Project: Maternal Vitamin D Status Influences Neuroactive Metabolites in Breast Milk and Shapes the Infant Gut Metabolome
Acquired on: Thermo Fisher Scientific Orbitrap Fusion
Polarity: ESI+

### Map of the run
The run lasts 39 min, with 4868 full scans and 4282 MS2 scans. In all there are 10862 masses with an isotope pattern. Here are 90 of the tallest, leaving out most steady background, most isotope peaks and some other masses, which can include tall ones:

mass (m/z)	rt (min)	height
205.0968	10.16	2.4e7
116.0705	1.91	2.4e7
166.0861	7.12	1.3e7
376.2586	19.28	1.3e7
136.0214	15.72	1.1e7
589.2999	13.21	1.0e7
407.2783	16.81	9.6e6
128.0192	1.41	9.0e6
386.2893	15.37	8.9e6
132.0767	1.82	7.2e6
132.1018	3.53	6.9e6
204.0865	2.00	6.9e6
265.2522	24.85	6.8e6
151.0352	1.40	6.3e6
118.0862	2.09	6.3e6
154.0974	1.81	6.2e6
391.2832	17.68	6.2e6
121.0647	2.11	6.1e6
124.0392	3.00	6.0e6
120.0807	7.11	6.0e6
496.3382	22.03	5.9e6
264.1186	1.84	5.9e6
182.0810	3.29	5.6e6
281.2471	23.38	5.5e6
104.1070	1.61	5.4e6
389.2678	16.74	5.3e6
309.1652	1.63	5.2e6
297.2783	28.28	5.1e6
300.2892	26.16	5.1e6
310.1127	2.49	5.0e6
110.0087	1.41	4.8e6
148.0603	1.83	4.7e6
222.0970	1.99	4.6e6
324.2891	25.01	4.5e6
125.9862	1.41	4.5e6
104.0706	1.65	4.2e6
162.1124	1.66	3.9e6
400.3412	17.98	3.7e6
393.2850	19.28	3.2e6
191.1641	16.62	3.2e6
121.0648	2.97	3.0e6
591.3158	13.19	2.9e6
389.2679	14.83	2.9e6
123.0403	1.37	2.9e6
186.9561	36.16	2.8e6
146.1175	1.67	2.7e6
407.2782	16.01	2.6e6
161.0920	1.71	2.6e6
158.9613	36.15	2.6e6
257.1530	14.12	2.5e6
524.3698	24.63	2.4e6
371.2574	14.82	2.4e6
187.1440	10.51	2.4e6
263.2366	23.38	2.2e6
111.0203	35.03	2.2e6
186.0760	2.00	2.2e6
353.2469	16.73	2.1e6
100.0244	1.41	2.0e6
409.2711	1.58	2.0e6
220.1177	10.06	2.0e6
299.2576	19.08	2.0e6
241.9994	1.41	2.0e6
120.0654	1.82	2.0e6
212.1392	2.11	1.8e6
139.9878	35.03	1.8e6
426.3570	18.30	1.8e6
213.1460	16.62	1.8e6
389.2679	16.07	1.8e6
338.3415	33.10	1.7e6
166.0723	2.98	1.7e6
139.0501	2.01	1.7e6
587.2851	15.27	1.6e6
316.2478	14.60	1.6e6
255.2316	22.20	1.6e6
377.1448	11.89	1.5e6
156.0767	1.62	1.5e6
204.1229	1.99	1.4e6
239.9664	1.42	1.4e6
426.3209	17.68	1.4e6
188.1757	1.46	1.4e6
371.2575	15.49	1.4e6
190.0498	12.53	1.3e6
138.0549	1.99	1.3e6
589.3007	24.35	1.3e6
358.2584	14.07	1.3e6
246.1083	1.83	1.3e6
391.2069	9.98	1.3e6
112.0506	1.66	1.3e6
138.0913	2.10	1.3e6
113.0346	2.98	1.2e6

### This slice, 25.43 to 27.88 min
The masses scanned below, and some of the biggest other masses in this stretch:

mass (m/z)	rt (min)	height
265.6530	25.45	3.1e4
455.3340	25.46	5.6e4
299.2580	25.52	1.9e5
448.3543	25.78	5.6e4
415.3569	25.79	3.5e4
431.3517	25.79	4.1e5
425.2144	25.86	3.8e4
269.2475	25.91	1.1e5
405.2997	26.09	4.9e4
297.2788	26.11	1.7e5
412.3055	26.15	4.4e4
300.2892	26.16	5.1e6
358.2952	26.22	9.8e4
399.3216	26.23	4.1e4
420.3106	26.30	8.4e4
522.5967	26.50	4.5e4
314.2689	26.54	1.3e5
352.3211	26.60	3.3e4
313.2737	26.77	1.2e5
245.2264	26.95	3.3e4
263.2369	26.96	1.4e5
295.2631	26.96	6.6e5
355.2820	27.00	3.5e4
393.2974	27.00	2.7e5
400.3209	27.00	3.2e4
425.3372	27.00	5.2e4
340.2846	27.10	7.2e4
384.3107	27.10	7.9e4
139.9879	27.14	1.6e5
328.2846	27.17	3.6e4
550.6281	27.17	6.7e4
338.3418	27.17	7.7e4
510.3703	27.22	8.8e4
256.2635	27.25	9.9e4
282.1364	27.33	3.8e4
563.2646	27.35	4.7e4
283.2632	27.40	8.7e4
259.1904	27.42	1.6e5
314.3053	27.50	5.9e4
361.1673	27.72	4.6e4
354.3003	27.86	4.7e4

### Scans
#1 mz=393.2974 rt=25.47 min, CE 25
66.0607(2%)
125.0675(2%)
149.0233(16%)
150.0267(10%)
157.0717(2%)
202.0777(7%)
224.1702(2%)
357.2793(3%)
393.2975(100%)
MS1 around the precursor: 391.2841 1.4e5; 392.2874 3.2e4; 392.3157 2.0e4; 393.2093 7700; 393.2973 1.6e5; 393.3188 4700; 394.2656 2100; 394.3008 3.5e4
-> The ion is C22H42NaO4+. This scan alone may not settle the call.

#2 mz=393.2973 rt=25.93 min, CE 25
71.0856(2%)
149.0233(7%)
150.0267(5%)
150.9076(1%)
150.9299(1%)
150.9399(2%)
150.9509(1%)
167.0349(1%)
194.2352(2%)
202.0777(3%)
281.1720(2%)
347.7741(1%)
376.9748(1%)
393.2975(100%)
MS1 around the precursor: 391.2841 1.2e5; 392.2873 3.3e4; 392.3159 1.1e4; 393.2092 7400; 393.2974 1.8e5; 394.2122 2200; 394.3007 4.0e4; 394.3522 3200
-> The ion is C22H42NaO4+. This scan alone may not settle the call.

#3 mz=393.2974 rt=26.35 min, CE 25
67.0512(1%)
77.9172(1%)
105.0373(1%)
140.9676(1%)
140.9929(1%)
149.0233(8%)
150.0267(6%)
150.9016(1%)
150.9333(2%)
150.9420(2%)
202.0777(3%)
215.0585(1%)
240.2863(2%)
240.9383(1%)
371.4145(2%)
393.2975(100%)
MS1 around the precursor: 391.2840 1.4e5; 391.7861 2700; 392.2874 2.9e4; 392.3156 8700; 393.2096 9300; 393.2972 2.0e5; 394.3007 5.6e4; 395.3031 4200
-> The ion is C22H42NaO4+. This scan alone may not settle the call.

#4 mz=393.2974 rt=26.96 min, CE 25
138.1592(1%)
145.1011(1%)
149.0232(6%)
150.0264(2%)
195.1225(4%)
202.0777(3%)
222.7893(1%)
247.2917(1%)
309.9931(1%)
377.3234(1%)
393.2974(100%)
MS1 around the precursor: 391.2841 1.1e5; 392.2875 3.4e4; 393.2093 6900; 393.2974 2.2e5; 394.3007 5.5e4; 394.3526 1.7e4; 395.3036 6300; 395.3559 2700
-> Tentative composition C22H42NaO4+. This scan alone may not settle the call.

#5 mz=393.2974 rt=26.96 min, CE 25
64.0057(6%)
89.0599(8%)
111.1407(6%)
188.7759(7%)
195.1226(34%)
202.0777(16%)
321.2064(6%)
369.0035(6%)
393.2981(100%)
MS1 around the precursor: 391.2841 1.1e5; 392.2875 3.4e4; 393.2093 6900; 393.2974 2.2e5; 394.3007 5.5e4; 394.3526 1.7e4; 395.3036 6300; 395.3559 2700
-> Tentative composition C22H42NaO4+. This scan alone may not settle the call.

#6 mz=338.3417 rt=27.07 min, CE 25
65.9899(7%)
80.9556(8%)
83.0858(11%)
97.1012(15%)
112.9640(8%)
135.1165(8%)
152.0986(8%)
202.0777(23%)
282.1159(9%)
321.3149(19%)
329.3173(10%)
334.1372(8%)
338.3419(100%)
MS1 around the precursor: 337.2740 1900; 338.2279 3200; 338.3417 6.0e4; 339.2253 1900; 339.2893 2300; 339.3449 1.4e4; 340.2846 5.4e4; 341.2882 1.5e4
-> Assigned product ions: 321.3149 C22H41O+, 135.1165 C10H15+, 97.1012 C7H13+, 83.0858 C6H11+. Tentative composition C22H44NO+.

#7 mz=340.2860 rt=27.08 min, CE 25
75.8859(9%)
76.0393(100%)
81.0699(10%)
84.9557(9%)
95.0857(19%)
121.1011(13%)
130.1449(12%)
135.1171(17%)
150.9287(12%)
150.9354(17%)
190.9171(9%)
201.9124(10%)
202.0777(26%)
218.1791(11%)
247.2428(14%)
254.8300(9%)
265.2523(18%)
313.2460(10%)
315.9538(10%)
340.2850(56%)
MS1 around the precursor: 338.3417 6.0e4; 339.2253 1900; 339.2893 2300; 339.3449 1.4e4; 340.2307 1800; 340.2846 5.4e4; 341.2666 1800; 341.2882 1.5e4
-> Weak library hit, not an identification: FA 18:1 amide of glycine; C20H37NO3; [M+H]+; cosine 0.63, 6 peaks. Fragments with one fitting formula: 135.1171 C10H15+, 121.1011 C9H13+, 95.0857 C7H11+, 81.0699 C6H9+, 76.0393 C2H6NO2+.

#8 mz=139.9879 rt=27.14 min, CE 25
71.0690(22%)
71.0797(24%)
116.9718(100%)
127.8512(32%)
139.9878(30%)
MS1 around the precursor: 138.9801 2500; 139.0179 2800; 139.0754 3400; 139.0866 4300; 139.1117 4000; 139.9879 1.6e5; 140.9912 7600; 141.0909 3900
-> Reads as inorganic or metal-containing ion. Estimated probability 0.65.

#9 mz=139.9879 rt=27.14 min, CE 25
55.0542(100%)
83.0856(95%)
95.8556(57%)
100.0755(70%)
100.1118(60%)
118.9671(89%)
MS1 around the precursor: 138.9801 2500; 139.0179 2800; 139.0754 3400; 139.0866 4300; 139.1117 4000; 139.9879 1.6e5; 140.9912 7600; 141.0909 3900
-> Reads as inorganic or metal-containing ion. This scan alone may not settle the call. Estimated probability 0.78.

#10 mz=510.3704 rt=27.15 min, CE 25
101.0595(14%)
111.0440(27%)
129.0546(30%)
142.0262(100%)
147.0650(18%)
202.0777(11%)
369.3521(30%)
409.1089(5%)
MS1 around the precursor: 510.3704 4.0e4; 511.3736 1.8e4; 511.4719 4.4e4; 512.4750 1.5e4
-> Peaks explained: 369.3521 C27H45+, 142.0262 C2H9NO4P+. [M+H]+ of C29H52NO4P; a weak lead is CC(C)CCCC(C)C1CCC2C3CC=C4CC(OP(=O)(O)OCCN)CCC4(C)C3CCC12C or something close to it. Estimated probability 0.58.
Candidates for C29H52NO4P [M+H]+, with the chance of each:
CC(C)CCCC(C)C1CCC2C3CC=C4CC(OP(=O)(O)OCCN)CCC4(C)C3CCC12C: 0.43
none of these: 0.57

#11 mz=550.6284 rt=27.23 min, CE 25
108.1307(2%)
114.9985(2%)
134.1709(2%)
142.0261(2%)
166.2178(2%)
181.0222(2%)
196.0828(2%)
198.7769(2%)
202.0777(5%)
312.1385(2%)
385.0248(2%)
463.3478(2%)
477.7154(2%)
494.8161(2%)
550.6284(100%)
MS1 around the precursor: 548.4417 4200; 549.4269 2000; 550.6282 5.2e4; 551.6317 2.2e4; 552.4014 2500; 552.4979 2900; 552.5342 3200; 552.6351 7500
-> Tentative composition C38H80N+. This scan alone may not settle the call.

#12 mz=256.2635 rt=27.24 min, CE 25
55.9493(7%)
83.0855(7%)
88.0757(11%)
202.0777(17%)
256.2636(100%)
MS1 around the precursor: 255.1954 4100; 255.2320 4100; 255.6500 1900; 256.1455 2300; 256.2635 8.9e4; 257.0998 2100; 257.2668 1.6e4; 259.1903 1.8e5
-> Assigned ions: 88.0757 C4H10NO+, 83.0855 C6H11+. The ion is C16H34NO+.

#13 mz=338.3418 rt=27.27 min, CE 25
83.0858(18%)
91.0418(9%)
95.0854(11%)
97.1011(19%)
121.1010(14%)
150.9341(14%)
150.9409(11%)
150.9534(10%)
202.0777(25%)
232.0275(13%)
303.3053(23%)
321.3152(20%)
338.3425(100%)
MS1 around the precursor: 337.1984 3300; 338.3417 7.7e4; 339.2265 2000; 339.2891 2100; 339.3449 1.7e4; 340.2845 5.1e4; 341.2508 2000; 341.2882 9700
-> Fragments: 321.3152 C22H41O+, 303.3053 C22H39+. The ion is C22H44NO+. Estimated probability 0.90.

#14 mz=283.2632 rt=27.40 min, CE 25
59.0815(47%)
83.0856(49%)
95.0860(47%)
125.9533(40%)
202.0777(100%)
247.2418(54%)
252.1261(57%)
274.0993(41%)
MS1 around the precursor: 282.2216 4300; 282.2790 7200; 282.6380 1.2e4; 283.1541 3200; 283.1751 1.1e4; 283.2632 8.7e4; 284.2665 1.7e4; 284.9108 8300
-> Fragments: 247.2418 C18H31+, 95.0860 C7H11+, 83.0856 C6H11+. C18H35O2+; most likely C18H34O2 as [M+H]+. No structure assigned. Some main peaks are unassigned, so the spectrum may be mixed.

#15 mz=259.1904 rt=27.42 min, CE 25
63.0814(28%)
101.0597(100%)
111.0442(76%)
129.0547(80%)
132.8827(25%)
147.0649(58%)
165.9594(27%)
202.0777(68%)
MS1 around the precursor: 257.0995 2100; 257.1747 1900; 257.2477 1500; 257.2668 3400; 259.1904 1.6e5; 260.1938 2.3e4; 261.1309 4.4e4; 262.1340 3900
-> Fragment formulas: 129.0547 C6H9O3+, 111.0442 C6H7O2+, 101.0597 C5H9O2+. [M+H]+ of C14H26O4; probably Mono(2-ethylhexyl) adipate, CCCCC(CC)COC(=O)CCCCC(=O)O or a near isomer. Estimated probability 0.77. Likely class: Fatty Acyls.
Candidates for C14H26O4 [M+H]+, with the chance of each:
Mono(2-ethylhexyl) adipate, CCCCC(CC)COC(=O)CCCCC(=O)O: 0.19
Diisobutyl adipate, CC(C)COC(=O)CCCCC(=O)OCC(C)C: 0.04
none of these: 0.77

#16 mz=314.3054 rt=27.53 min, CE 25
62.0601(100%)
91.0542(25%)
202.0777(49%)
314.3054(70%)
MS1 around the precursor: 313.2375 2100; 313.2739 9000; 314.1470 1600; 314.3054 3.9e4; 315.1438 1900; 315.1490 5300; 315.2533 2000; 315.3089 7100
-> Assigned product ions: 91.0542 C7H7+, 62.0601 C2H8NO+. The ion is C19H40NO2+. Estimated probability 0.98.

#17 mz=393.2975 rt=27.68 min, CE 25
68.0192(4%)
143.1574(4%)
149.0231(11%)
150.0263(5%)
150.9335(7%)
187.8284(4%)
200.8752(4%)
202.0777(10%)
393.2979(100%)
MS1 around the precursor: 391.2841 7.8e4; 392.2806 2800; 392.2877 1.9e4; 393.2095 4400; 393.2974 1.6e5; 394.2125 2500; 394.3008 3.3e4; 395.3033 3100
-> Tentative composition C22H42NaO4+. This scan alone may not settle the call.

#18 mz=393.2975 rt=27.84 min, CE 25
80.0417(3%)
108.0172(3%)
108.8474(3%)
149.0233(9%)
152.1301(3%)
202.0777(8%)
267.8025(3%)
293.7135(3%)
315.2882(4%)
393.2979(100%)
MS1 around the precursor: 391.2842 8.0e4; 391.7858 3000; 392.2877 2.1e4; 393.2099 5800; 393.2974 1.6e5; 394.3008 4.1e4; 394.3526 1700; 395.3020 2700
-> Tentative composition C22H42NaO4+. This scan alone may not settle the call.

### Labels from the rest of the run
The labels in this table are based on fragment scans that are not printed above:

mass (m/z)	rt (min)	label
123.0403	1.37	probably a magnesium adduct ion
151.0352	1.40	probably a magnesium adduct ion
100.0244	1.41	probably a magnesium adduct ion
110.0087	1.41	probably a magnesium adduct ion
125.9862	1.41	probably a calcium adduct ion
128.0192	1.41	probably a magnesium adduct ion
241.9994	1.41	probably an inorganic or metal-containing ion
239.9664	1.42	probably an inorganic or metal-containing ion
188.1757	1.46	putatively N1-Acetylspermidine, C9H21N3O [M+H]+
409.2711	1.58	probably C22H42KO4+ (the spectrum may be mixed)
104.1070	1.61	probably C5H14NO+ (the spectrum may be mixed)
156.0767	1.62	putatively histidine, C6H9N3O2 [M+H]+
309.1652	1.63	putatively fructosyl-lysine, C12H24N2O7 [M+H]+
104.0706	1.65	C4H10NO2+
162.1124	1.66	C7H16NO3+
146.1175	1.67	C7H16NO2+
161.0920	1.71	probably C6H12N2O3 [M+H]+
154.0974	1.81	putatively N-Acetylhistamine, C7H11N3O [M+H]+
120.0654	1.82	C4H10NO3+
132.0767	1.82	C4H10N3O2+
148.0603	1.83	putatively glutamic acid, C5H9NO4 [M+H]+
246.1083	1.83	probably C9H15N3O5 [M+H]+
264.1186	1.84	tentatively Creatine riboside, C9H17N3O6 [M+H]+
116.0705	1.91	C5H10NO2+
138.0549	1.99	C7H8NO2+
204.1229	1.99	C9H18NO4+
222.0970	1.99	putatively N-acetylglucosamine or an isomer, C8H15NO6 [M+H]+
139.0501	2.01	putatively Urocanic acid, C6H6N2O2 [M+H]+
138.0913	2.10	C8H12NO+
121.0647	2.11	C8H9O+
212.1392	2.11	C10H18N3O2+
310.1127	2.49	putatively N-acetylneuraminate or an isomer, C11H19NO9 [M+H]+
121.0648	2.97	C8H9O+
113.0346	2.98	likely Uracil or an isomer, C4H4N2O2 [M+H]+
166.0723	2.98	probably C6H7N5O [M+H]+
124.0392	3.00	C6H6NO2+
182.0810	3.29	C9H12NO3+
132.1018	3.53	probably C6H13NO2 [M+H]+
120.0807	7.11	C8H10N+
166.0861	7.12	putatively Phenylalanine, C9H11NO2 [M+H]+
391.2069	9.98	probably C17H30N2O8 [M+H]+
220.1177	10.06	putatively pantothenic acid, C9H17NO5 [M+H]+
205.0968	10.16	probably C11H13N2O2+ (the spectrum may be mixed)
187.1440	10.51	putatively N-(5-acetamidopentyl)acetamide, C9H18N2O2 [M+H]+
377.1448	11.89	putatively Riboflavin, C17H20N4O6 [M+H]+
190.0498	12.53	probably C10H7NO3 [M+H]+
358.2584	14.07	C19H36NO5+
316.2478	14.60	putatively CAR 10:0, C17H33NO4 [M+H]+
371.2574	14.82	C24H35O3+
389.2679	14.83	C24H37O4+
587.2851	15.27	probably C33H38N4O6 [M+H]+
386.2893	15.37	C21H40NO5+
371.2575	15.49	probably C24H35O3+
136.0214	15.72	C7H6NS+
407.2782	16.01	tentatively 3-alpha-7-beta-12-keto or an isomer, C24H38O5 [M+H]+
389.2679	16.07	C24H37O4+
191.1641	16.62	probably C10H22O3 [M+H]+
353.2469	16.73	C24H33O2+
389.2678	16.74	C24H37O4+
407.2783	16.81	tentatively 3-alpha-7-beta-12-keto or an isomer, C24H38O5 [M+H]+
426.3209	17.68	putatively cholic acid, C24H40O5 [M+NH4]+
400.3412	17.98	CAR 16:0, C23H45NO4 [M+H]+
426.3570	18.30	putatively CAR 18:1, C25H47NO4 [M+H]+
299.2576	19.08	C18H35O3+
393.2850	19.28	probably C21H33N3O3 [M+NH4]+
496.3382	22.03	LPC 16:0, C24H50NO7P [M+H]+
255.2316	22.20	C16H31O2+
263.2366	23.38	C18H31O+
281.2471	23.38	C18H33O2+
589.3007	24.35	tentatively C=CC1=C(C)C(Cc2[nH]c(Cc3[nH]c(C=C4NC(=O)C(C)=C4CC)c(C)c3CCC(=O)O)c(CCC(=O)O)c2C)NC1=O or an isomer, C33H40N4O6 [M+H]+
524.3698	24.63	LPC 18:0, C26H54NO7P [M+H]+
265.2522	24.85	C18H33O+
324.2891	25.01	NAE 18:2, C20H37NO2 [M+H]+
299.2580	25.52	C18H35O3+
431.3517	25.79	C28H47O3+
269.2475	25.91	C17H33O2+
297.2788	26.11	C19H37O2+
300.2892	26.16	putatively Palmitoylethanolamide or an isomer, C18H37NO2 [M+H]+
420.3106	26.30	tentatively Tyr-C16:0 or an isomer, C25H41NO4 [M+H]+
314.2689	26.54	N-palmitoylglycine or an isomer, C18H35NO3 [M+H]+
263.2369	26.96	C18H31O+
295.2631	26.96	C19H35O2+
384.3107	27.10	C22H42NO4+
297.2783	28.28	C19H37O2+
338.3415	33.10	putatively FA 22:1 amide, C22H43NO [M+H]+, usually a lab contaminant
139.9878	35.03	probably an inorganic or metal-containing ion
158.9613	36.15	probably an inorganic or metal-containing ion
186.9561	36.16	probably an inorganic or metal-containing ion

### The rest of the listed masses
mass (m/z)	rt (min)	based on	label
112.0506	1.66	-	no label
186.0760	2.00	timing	probably [M+H-2H2O]+ of the molecule that gives 222.0970 (putatively N-acetylglucosamine or an isomer)
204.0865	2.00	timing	probably [M+H-H2O]+ of the molecule that gives 222.0970 (putatively N-acetylglucosamine or an isomer)
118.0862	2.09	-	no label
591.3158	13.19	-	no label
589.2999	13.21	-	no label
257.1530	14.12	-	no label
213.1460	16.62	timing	probably [M+Na]+ of the molecule that gives 191.1641 (C10H22O3)
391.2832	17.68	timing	probably [M+H-H2O]+ of the molecule that gives 426.3209 (putatively cholic acid)
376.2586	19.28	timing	probably [M+H]+ of the molecule that gives 393.2850 (C21H33N3O3)
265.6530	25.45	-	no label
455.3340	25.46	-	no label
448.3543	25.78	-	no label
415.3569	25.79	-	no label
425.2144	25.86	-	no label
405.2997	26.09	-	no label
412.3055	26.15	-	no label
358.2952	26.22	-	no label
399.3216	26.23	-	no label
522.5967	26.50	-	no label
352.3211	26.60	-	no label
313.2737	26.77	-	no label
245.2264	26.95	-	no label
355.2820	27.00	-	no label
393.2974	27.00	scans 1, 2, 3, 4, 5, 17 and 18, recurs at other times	probably C22H42NaO4+ (perhaps background, or a peak's tail)
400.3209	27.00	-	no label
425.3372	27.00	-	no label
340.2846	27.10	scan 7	no label
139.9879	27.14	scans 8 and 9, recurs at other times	probably an inorganic or metal-containing ion (perhaps background, or a peak's tail)
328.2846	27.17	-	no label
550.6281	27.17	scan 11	tentatively C38H80N+
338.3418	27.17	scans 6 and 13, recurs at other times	tentatively C22H44NO+ (perhaps background, or a peak's tail)
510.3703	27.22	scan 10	tentatively CC(C)CCCC(C)C1CCC2C3CC=C4CC(OP(=O)(O)OCCN)CCC4(C)C3CCC12C or an isomer, C29H52NO4P [M+H]+
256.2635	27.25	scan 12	probably C16H34NO+
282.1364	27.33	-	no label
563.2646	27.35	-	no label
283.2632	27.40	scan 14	probably C18H34O2 [M+H]+ (the spectrum may be mixed)
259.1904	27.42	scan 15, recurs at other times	likely Mono(2-ethylhexyl) adipate or an isomer, C14H26O4 [M+H]+, usually a lab contaminant (perhaps background, or a peak's tail)
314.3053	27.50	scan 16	C19H40NO2+
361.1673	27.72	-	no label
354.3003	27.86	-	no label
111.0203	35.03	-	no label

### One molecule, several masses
- At 1.99 min, 3 masses probably come from one molecule, putatively N-acetylglucosamine or an isomer (C8H15NO6): 222.0970 [M+H]+, 204.0865 [M+H-H2O]+ and 186.0760 [M+H-2H2O]+.
- At 16.62 min, 2 masses probably come from one molecule, C10H22O3: 191.1641 [M+H]+ and 213.1460 [M+Na]+.
- At 17.68 min, 2 masses probably come from one molecule, putatively cholic acid (C24H40O5): 426.3209 [M+NH4]+ and 391.2832 [M+H-H2O]+.
- At 19.28 min, 2 masses probably come from one molecule, C21H33N3O3: 393.2850 [M+NH4]+ and 376.2586 [M+H]+.